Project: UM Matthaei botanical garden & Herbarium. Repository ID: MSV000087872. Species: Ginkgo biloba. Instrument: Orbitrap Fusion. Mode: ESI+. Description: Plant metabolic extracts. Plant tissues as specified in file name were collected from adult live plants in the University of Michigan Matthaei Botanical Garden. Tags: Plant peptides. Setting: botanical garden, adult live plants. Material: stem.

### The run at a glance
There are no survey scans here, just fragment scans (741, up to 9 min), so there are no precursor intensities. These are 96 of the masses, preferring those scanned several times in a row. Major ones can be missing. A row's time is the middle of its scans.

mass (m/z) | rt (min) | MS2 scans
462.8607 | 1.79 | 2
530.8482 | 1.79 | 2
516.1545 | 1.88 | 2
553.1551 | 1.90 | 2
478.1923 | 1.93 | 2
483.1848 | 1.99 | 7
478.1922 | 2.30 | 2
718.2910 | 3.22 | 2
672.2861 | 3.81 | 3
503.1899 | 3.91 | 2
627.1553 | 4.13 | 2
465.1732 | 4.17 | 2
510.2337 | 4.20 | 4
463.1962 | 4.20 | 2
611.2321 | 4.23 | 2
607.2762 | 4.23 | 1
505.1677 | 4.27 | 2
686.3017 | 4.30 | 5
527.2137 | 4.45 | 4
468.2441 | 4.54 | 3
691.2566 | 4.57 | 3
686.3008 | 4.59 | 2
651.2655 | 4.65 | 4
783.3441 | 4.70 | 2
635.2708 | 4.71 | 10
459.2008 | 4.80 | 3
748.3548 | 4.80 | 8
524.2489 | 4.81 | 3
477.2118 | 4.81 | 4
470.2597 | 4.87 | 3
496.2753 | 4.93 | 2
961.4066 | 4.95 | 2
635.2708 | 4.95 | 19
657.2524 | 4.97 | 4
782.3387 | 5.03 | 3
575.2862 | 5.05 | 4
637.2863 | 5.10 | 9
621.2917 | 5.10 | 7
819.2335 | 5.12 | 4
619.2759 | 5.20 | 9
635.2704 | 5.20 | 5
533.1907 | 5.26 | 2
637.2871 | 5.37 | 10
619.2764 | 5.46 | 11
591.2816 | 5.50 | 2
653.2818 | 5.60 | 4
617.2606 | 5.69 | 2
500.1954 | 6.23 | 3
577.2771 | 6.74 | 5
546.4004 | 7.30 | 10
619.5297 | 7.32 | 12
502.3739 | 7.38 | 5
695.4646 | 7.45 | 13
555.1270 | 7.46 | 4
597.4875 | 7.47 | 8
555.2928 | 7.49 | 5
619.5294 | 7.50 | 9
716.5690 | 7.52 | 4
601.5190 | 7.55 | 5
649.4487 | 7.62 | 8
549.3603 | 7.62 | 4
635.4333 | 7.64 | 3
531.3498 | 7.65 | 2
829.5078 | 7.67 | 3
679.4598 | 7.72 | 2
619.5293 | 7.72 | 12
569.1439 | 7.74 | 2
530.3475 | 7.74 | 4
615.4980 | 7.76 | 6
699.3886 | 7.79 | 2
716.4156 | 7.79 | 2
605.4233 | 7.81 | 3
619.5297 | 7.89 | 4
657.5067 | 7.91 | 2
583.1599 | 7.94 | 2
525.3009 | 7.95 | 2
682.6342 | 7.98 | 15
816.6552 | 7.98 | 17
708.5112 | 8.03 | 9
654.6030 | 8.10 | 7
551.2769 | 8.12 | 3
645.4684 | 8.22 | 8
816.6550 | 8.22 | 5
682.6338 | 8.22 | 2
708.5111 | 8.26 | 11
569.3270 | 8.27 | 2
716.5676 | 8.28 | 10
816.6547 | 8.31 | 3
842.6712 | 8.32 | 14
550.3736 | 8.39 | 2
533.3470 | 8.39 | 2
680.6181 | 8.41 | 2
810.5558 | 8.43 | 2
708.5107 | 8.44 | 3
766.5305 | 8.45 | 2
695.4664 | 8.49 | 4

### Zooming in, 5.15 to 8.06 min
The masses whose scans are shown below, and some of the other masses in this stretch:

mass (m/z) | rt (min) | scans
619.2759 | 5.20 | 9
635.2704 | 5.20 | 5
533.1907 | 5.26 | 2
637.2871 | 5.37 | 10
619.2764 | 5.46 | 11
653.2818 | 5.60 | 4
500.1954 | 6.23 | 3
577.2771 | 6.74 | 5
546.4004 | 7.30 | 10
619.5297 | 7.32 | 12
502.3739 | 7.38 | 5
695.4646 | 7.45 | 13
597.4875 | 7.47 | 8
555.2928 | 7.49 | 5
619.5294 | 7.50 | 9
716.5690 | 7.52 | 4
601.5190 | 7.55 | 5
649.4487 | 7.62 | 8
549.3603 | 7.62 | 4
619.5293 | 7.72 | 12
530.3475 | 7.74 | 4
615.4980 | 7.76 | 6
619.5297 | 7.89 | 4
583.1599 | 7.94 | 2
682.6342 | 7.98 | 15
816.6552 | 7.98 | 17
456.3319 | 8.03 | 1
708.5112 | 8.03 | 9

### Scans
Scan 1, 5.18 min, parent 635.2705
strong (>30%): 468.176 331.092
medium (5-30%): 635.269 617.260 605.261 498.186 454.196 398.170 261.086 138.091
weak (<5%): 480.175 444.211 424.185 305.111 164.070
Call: Tentative composition C33H39N4O9+. This scan alone may not settle the call. Confidence 0.71.
Annotated peaks:
- 635.269 = precursor
- 617.260 = C33H37N4O8+ (H2O lost)
- 605.261 = C32H37N4O8+ (CH2O lost)
- 498.186 = C25H28N3O8+
- 468.176 = C24H26N3O7+
- 398.170 = C21H24N3O5+
- 331.092 = C16H15N2O6+
- 261.086 = C13H13N2O4+
- 138.091 = C8H12NO+

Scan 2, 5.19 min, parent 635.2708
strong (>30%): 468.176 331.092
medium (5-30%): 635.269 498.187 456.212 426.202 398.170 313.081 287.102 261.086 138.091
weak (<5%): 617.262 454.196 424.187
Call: Tentative composition C33H39N4O9+. This scan alone may not settle the call. Confidence 0.72.
Annotated peaks:
- 635.269 = precursor
- 498.187 = C25H28N3O8+
- 468.176 = C24H26N3O7+
- 456.212 = C24H30N3O6+
- 426.202 = C23H28N3O5+
- 424.187 = C23H26N3O5+
- 398.170 = C21H24N3O5+
- 331.092 = C16H15N2O6+
- 313.081 = C16H13N2O5+
- 287.102 = C15H15N2O4+
- 261.086 = C13H13N2O4+
- 138.091 = C8H12NO+

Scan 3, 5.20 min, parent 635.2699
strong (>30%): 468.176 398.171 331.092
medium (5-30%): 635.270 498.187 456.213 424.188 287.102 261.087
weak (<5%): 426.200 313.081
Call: Tentative composition C33H39N4O9+. This scan alone may not settle the call. Confidence 0.71.
Annotated peaks:
- 635.270 = precursor
- 498.187 = C25H28N3O8+
- 468.176 = C24H26N3O7+
- 456.213 = C24H30N3O6+
- 424.188 = C23H26N3O5+
- 398.171 = C21H24N3O5+
- 331.092 = C16H15N2O6+
- 313.081 = C16H13N2O5+
- 287.102 = C15H15N2O4+
- 261.087 = C13H13N2O4+

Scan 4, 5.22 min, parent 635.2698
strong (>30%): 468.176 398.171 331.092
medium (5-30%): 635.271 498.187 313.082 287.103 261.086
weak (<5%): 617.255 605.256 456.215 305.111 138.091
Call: Tentative composition C33H39N4O9+. This scan alone may not settle the call. Confidence 0.70.
Annotated peaks:
- 635.271 = precursor
- 498.187 = C25H28N3O8+
- 468.176 = C24H26N3O7+
- 398.171 = C21H24N3O5+
- 331.092 = C16H15N2O6+
- 313.082 = C16H13N2O5+
- 287.103 = C15H15N2O4+
- 261.086 = C13H13N2O4+

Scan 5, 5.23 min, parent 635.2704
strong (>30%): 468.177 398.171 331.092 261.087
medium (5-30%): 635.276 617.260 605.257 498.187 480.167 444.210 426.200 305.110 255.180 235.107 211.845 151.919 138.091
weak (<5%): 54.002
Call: Tentative composition C33H39N4O9+. This scan alone may not settle the call. Confidence 0.72.
Annotated peaks:
- 635.276 = precursor
- 617.260 = C33H37N4O8+ (H2O lost)
- 498.187 = C25H28N3O8+
- 480.167 = C26H26NO8+
- 468.177 = C24H26N3O7+
- 398.171 = C21H24N3O5+
- 331.092 = C16H15N2O6+
- 305.110 = C10H17N4O7+
- 261.087 = C13H13N2O4+
- 235.107 = C12H15N2O3+
- 138.091 = C8H12NO+

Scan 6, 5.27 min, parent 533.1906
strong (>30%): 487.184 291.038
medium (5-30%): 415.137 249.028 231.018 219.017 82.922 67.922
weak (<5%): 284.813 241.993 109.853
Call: Mass differences fit CH2O2 to 487.184. Formula candidates: C29H29N2O8+, score 0.37. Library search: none.

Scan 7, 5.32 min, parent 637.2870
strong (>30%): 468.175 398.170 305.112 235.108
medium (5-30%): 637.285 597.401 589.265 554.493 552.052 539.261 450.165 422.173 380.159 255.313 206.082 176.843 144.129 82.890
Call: C33H41N4O9+; most likely C33H40N4O9 as [M+H]+. No structure assigned. Confidence 0.77. Likely class: Tetrapyrroles and derivatives. This scan alone may not settle the call.
Annotated peaks:
- 637.285 = precursor
- 589.265 = C32H37N4O7+ (CH4O2 lost)
- 468.175 = C24H26N3O7+
- 450.165 = C24H24N3O6+
- 422.173 = C23H24N3O5+
- 398.170 = C21H24N3O5+
- 380.159 = C21H22N3O4+
- 305.112 = C15H17N2O5+
- 235.108 = C12H15N2O3+
- 206.082 = C11H12NO3+

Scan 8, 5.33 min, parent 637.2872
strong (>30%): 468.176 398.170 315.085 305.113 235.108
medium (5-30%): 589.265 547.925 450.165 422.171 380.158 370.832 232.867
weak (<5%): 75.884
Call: C33H41N4O9+; most likely C33H40N4O9 as [M+H]+. No structure assigned. This scan alone may not settle the call. Confidence 0.73.
Annotated peaks:
- 589.265 = C32H37N4O7+ (CH4O2 lost)
- 468.176 = C24H26N3O7+
- 450.165 = C24H24N3O6+
- 422.171 = C23H24N3O5+
- 398.170 = C21H24N3O5+
- 305.113 = C15H17N2O5+
- 235.108 = C12H15N2O3+

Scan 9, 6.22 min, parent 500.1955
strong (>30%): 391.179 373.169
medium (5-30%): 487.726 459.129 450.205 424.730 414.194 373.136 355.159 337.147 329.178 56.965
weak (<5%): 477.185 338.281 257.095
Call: C26H31ClN3O5+; most likely C26H30ClN3O5 as [M+H]+. No structure assigned. Confidence 0.71.
Annotated peaks:
- 450.205 = C25H28N3O5+ (CH3Cl lost)
- 414.194 = C23H29ClN3O2+ (C3H2O3 lost)
- 391.179 = C21H28ClN2O3+
- 373.169 = C21H26ClN2O2+
- 373.136 = C25H22ClO+
- 355.159 = C21H24ClN2O+
- 337.147 = C21H22ClN2+
- 329.178 = C20H26ClN2+
- 257.095 = C13H18ClO3+
Candidates for C26H30ClN3O5 [M+H]+, with the chance of each:
- COc1cc2c(cc1OC)C(CC1CN(C(=O)Nc3ccc(Cl)cc3)CCC1CC(=O)O)=NCC2 0.16
- COc1cc2c(cc1OC)C(CC1CN(C(=O)Nc3cccc(Cl)c3)CCC1CC(=O)O)=NCC2 0.14
- not listed 0.70

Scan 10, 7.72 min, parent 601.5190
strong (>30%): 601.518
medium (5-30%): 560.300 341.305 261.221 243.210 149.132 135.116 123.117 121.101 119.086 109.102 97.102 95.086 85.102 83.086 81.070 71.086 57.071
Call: Tentative composition C39H69O4+.
Annotated peaks:
- 601.518 = precursor
- 341.305 = C21H41O3+
- 261.221 = C18H29O+
- 243.210 = C18H27+
- 149.132 = C11H17+
- 135.116 = C10H15+
- 123.117 = C9H15+
- 121.101 = C9H13+
- 119.086 = C9H11+
- 109.102 = C8H13+
- 97.102 = C7H13+
- 95.086 = C7H11+
- 85.102 = C6H13+
- 83.086 = C6H11+
- 81.070 = C6H9+
- 71.086 = C5H11+
- 57.071 = C4H9+

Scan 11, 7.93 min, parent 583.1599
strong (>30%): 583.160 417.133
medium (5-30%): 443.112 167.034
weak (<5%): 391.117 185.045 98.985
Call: Tentatively 2,3-Dihydroheveaflavone, COc1ccc(-c2cc(=O)c3c(O)cc(OC)c(-c4cc(C5CC(=O)c6c(O)cc(OC)cc6O5)ccc4O)c3o2)cc1 or a related isomer (C33H26O10, [M+H]+). Confidence 0.52. Likely class: Flavonoids.
Annotated peaks:
- 583.160 = precursor
- 443.112 = C26H19O7+
- 417.133 = C25H21O6+
- 391.117 = C23H19O6+
- 185.045 = C8H9O5+
- 167.034 = C8H7O4+
Candidates for C33H26O10 [M+H]+, with the chance of each:
- 2,3-Dihydroheveaflavone, COc1ccc(-c2cc(=O)c3c(O)cc(OC)c(-c4cc(C5CC(=O)c6c(O)cc(OC)cc6O5)ccc4O)c3o2)cc1 0.17
- COc1ccc(-c2cc(=O)c3c(O)cc(O)c(-c4cc(C5CC(=O)c6c(O)cc(OC)cc6O5)ccc4OC)c3o2)cc1 0.11
- not listed 0.72

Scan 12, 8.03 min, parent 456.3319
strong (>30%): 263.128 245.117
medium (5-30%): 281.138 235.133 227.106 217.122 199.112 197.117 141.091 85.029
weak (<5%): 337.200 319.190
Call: Fragments with one fitting formula: 85.029 C4H5O2+. Formula candidates: C25H46NO6+, score 0.39. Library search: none.

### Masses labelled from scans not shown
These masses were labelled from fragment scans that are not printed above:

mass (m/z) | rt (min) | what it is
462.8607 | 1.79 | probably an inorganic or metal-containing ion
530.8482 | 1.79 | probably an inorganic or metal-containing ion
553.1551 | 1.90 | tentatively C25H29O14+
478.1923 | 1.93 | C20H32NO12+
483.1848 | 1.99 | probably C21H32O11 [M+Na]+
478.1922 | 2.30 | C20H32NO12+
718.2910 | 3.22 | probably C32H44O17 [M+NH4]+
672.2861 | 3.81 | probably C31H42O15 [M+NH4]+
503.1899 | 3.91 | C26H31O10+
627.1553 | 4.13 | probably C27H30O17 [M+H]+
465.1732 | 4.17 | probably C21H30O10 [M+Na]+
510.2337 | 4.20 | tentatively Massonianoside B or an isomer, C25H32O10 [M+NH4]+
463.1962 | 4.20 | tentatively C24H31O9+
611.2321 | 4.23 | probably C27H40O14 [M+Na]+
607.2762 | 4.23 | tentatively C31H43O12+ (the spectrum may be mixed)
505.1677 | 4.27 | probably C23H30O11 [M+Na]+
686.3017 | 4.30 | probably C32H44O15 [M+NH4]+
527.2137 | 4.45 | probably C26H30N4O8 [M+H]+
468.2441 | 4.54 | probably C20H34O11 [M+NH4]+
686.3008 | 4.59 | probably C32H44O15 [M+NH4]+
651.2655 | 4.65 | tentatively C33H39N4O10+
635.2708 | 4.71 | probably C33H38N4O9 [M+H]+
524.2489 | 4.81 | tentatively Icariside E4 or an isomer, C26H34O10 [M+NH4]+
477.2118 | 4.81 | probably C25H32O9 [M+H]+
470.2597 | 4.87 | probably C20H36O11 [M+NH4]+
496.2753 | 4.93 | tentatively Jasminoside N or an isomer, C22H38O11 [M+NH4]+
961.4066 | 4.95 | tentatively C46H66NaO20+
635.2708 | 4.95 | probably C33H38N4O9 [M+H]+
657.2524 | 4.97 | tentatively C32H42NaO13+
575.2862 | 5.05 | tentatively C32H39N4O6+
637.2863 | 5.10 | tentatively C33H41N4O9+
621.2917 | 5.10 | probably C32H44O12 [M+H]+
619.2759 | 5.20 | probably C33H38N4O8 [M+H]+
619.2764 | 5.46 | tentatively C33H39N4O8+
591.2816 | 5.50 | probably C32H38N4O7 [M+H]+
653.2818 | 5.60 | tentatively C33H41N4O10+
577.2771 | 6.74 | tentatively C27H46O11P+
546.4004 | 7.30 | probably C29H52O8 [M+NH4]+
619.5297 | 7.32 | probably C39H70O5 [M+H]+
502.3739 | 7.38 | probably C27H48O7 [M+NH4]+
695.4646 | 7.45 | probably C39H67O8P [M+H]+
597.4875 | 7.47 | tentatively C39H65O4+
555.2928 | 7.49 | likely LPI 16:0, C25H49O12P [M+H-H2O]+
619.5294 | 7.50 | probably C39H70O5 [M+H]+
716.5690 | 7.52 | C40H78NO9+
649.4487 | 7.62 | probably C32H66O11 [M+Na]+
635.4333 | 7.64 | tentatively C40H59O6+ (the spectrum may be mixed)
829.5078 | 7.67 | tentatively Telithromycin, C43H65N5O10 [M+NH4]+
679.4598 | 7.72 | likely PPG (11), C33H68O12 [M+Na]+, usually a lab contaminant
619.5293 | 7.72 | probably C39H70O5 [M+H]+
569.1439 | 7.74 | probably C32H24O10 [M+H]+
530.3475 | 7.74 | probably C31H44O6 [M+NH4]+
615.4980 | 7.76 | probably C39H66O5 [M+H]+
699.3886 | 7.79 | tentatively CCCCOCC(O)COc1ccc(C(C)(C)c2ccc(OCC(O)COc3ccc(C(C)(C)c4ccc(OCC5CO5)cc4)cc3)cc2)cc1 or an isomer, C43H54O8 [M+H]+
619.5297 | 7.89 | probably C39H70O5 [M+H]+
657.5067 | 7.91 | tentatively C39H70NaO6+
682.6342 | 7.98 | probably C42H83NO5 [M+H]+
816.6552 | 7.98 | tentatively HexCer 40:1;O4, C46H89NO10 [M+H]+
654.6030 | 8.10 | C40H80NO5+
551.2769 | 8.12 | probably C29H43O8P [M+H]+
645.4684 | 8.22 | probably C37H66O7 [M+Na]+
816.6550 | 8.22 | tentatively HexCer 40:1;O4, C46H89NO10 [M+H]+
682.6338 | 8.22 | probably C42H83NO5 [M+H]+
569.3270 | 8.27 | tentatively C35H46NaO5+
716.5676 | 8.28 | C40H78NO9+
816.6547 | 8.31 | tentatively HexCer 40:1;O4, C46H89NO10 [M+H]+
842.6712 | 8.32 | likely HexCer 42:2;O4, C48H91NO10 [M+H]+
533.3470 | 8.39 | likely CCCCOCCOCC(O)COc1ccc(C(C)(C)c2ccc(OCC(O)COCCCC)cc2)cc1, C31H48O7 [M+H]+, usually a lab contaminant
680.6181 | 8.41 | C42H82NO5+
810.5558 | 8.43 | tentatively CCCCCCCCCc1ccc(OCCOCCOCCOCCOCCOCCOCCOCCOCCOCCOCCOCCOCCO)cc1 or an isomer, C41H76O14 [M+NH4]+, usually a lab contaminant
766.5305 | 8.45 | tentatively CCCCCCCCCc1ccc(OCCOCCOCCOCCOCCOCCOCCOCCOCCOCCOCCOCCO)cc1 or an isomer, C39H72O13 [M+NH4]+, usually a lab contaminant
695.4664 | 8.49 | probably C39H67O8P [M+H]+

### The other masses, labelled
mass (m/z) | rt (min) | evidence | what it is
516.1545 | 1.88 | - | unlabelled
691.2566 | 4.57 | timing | probably [M+Na]+ of the molecule that gives 686.3008 (C32H44O15)
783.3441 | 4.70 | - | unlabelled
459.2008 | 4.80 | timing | probably [M+H-H2O]+ of the molecule that gives 477.2118 (C25H32O9)
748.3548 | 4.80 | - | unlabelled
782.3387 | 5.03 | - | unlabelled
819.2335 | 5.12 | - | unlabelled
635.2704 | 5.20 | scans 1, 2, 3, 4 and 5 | tentatively C33H39N4O9+
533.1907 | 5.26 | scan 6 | unlabelled
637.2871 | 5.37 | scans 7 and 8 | probably C33H40N4O9 [M+H]+
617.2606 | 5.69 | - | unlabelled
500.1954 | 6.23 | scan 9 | probably C26H30ClN3O5 [M+H]+
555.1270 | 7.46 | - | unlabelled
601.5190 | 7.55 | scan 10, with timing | probably [M+H-H2O]+ of the molecule that gives 619.5294 (C39H70O5)
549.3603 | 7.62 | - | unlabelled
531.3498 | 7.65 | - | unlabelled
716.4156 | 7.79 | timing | probably [M+NH4]+ of the molecule that gives 699.3886 (C43H54O8)
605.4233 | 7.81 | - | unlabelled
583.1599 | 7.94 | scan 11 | tentatively 2,3-Dihydroheveaflavone or an isomer, C33H26O10 [M+H]+
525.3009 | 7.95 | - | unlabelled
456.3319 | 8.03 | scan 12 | unlabelled
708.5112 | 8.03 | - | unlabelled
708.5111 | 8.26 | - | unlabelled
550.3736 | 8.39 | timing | probably [M+NH4]+ of the molecule that gives 533.3470 (C31H48O7), usually a lab contaminant
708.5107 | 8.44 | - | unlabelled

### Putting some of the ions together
- At 4.59 min, 2 masses probably come from one molecule, C32H44O15: 686.3008 [M+NH4]+ and 691.2566 [M+Na]+.
- At 4.81 min, 2 masses probably come from one molecule, C25H32O9: 477.2118 [M+H]+ and 459.2008 [M+H-H2O]+.
- At 7.50 min, 2 masses probably come from one molecule, C39H70O5: 619.5294 [M+H]+ and 601.5190 [M+H-H2O]+.
- At 7.79 min, 2 masses probably come from one molecule, tentatively CCCCOCC(O)COc1ccc(C(C)(C)c2ccc(OCC(O)COc3ccc(C(C)(C)c4ccc(OCC5CO5)cc4)cc3)cc2)cc1 or an isomer (C43H54O8): 699.3886 [M+H]+ and 716.4156 [M+NH4]+.
- At 8.39 min, 2 masses probably come from one molecule, likely CCCCOCCOCC(O)COc1ccc(C(C)(C)c2ccc(OCC(O)COCCCC)cc2)cc1 (C31H48O7), usually a lab contaminant: 533.3470 [M+H]+ and 550.3736 [M+NH4]+.